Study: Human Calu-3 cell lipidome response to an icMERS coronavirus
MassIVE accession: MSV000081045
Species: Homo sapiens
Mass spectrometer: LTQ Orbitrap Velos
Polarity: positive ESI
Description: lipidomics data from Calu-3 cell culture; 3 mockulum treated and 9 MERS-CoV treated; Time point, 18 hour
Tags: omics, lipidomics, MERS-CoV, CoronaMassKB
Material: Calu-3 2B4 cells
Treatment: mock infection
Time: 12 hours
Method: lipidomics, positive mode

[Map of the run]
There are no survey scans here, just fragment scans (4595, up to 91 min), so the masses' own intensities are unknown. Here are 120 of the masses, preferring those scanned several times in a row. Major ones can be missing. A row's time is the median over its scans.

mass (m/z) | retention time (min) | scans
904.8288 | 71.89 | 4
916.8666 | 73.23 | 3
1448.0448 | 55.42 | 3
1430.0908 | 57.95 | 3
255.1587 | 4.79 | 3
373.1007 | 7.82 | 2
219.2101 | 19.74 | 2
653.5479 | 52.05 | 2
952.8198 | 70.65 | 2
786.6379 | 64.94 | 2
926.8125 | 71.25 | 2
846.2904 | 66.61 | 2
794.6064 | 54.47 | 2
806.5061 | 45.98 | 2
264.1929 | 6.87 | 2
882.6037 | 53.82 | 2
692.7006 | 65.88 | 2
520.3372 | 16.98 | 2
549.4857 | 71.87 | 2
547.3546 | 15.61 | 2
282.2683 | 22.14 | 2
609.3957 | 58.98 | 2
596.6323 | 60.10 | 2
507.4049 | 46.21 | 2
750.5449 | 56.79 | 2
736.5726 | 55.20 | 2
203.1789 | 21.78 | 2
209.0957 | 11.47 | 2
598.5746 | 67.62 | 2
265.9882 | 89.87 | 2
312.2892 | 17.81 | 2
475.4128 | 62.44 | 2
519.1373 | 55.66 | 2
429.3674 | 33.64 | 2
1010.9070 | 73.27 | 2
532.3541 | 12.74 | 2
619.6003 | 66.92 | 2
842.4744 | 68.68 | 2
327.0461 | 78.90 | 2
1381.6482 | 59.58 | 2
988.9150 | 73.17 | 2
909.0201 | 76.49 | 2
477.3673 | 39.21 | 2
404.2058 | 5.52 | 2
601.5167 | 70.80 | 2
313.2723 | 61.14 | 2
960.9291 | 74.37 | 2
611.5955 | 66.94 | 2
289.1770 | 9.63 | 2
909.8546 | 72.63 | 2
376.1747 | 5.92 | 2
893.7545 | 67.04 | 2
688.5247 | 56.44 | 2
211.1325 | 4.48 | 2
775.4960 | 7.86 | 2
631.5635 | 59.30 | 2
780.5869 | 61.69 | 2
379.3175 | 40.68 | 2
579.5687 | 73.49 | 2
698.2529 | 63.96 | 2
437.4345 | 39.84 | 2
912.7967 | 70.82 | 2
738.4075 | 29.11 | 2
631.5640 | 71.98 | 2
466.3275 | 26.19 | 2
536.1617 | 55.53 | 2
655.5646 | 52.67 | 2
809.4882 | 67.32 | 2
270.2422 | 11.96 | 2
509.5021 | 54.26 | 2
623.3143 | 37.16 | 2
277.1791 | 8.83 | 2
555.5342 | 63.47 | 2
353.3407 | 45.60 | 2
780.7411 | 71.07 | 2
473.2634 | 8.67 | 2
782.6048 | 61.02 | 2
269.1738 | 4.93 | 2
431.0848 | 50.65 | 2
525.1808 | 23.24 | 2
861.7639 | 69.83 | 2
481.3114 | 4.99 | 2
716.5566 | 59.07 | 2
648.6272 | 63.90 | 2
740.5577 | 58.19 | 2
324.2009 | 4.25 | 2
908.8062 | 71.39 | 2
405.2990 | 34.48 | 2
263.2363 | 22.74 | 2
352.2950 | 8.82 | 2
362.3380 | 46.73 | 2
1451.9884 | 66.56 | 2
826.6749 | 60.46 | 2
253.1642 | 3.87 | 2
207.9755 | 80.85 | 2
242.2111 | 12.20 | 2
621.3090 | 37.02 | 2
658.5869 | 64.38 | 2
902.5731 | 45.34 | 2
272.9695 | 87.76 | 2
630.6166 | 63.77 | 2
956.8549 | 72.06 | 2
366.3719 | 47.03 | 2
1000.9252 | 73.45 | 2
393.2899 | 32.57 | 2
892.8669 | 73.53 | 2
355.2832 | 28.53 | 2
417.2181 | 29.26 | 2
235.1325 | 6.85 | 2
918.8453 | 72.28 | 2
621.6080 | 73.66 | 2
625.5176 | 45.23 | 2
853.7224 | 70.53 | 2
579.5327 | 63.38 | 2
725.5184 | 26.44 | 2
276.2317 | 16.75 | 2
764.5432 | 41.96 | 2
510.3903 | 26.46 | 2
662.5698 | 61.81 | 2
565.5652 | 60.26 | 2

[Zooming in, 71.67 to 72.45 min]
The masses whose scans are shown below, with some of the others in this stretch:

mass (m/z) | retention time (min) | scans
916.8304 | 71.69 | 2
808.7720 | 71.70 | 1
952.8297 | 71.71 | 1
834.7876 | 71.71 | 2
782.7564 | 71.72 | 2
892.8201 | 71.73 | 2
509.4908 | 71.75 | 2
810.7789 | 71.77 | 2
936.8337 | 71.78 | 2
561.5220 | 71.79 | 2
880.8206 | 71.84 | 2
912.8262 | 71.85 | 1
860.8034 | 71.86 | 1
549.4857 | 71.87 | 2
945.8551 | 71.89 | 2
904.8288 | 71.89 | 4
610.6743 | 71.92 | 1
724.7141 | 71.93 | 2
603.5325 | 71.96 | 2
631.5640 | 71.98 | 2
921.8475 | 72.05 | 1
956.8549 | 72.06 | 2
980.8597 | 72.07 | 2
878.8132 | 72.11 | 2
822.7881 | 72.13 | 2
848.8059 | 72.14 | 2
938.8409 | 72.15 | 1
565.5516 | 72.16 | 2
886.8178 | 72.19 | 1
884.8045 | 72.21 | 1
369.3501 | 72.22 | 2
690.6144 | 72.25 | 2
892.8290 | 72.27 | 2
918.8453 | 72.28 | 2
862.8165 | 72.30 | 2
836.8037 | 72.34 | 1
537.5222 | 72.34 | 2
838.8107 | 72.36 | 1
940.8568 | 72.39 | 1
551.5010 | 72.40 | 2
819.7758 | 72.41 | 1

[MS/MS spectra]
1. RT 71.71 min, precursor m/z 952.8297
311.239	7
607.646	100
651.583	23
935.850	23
Tentative composition C61H110NO6+.

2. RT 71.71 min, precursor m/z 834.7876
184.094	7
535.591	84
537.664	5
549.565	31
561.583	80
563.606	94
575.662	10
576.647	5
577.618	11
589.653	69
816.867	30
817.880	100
Tentative composition C53H104NO5+. This scan alone may not settle the call.

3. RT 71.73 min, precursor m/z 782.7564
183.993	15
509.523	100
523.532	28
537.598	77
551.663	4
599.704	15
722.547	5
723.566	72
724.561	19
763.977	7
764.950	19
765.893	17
Ion formula C49H100NO5+; adduct and structure open. This scan alone may not settle the call. Much of the strong signal is not assigned to this ion.

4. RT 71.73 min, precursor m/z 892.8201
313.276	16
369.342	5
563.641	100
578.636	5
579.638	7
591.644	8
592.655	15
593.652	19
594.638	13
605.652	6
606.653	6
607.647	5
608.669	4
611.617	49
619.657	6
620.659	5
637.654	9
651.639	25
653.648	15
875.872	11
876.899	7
Tentative composition C56H108NO6+. The selected precursor is its M+2 isotope peak.

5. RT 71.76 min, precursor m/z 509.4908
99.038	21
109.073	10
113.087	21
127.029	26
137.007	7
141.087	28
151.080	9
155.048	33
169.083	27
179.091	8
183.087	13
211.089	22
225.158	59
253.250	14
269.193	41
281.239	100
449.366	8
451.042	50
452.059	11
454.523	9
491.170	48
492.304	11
Tentative composition C33H65O3+. This scan alone may not settle the call. Much of the strong signal is not assigned to this ion.

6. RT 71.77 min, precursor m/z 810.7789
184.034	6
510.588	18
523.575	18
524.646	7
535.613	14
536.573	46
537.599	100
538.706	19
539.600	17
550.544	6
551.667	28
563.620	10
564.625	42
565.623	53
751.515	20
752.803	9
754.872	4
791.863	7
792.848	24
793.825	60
Tentative composition C51H102NO5+. The selected precursor is its M+2 isotope peak.

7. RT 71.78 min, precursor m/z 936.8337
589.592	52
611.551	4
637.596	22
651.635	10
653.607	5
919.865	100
Tentative composition C61H110NO5+. This scan alone may not settle the call.

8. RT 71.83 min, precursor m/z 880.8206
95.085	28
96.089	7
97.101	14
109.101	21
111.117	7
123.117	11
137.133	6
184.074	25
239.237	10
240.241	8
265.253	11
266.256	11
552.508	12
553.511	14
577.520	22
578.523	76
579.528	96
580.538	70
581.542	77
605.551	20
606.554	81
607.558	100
Tentative composition C55H108NO6+. The selected precursor is its M+2 isotope peak.

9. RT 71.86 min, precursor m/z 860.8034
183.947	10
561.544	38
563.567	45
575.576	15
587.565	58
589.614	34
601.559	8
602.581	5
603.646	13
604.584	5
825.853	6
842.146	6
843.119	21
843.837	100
Tentative composition C55H106NO5+.

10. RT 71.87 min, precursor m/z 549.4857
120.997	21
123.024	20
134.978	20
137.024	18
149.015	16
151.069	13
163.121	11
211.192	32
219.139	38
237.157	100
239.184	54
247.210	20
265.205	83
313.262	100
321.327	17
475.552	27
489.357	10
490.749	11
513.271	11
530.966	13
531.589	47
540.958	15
Ion formula C35H65O4+; adduct and structure open. This scan alone may not settle the call.

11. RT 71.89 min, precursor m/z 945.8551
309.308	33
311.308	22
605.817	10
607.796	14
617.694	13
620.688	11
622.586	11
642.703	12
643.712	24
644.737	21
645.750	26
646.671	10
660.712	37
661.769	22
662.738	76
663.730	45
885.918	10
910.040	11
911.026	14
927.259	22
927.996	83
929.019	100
Tentative composition C59H113N2O6+. This ion alone may not settle the call.

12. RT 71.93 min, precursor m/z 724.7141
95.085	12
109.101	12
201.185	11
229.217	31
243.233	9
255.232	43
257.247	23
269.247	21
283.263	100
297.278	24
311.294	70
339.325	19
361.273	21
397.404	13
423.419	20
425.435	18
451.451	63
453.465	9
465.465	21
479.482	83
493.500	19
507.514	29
Tentative composition C46H94NO4+.

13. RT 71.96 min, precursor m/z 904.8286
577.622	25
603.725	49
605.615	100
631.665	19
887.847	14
Ion formula C57H110NO6+; adduct and structure open. This scan alone may not settle the call.

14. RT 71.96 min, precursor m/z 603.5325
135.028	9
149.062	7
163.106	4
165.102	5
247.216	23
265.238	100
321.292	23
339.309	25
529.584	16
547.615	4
Ion formula C39H71O4+; adduct and structure open. This scan alone may not settle the call. Much of the strong signal is not assigned to this ion.

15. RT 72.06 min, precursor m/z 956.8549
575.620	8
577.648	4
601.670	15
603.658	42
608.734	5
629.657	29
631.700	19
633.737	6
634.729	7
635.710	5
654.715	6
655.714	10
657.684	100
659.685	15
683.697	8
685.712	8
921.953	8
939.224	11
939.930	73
Tentative composition C61H112NO6+. The selected precursor is its M+2 isotope peak.

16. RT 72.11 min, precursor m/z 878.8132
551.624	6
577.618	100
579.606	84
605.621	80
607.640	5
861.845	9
Tentative composition C55H108NO6+.

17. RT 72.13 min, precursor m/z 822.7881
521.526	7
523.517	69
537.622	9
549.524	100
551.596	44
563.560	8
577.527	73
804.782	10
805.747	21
Likely formula C52H100O5 ([M+NH4]+, ion C52H104NO5+).

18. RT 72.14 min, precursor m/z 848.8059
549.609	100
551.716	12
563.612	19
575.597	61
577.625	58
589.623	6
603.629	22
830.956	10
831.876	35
Tentative composition C54H106NO5+. This scan alone may not settle the call.

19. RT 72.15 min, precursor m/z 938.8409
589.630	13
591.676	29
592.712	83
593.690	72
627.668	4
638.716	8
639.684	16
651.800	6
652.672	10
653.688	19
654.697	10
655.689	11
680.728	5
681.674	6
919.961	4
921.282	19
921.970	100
Tentative composition C61H110NO5+. The selected precursor is its M+2 isotope peak.

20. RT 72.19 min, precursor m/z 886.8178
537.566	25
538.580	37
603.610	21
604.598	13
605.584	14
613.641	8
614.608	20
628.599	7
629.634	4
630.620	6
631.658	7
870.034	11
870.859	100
Tentative composition C57H108NO5+. This scan alone may not settle the call.

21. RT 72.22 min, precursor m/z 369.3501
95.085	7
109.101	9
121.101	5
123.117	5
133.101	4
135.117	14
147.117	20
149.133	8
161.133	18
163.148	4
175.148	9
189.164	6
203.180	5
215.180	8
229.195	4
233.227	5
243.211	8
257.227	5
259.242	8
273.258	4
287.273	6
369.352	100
Ion formula C27H45+; adduct and structure open. Class: Steroids and steroid derivatives.

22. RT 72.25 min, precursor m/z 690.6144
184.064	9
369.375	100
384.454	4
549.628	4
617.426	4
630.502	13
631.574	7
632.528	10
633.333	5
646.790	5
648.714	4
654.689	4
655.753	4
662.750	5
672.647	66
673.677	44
Reads as inorganic or metal-containing ion.

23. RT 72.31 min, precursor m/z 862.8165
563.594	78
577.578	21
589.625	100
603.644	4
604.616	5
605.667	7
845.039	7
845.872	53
Tentative composition C55H108NO5+. This scan alone may not settle the call.

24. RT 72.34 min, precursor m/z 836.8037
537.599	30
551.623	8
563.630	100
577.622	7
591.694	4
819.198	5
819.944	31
Tentative composition C53H106NO5+.

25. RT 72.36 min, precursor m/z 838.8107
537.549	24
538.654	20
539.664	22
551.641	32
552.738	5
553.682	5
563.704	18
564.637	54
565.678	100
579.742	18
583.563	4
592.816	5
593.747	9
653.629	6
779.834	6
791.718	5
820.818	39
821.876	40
Tentative composition C53H106NO5+. The selected precursor is its M+2 isotope peak.

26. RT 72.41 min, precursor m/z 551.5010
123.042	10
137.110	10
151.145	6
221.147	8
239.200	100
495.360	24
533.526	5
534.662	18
Tentative composition C35H67O4+.

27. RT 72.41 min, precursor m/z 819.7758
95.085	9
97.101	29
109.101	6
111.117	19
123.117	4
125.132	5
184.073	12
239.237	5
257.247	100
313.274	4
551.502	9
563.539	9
Likely formula C53H102O5 ([M+H]+, ion C53H103O5+). Class: Glycerolipids.

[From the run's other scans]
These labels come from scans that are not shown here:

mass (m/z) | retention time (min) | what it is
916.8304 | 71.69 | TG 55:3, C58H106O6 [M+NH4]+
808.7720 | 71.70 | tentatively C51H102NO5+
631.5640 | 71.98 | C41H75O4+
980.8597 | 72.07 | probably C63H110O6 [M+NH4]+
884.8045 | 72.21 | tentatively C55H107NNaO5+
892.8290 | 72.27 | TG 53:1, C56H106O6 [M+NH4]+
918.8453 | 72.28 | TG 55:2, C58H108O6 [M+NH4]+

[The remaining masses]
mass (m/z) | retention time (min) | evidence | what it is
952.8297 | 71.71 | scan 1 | tentatively C61H110NO6+
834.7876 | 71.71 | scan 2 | tentatively C53H104NO5+
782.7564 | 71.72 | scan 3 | probably C49H100NO5+ (the spectrum may be mixed)
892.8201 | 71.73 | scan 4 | perhaps an isotope peak of C56H108NO6+
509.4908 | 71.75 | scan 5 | tentatively C33H65O3+ (the spectrum may be mixed)
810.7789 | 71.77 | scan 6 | perhaps an isotope peak of C51H102NO5+
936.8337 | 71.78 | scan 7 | tentatively C61H110NO5+
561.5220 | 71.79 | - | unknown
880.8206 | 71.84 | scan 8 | perhaps an isotope peak of C55H108NO6+
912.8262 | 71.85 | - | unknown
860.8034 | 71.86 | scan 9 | tentatively C55H106NO5+
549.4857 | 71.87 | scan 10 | probably C35H65O4+
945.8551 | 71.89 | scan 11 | tentatively C59H113N2O6+
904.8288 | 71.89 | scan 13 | probably C57H110NO6+
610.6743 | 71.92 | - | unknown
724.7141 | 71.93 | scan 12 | tentatively C46H94NO4+
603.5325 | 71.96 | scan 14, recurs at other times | probably C39H71O4+ (the spectrum may be mixed) (perhaps background, or a peak's tail)
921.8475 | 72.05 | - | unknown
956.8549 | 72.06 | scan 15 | perhaps an isotope peak of C61H112NO6+
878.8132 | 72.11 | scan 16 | tentatively C55H108NO6+
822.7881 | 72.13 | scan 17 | probably C52H100O5 [M+NH4]+
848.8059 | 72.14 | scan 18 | tentatively C54H106NO5+
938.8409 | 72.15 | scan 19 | perhaps an isotope peak of C61H110NO5+
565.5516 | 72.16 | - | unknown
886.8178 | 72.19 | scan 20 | tentatively C57H108NO5+
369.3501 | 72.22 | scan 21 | C27H45+
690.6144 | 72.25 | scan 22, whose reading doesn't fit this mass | unknown
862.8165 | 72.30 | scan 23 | tentatively C55H108NO5+
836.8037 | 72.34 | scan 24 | tentatively C53H106NO5+
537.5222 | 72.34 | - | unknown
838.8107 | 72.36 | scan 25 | perhaps an isotope peak of C53H106NO5+
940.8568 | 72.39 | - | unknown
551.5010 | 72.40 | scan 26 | tentatively C35H67O4+
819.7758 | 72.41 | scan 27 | probably C53H102O5 [M+H]+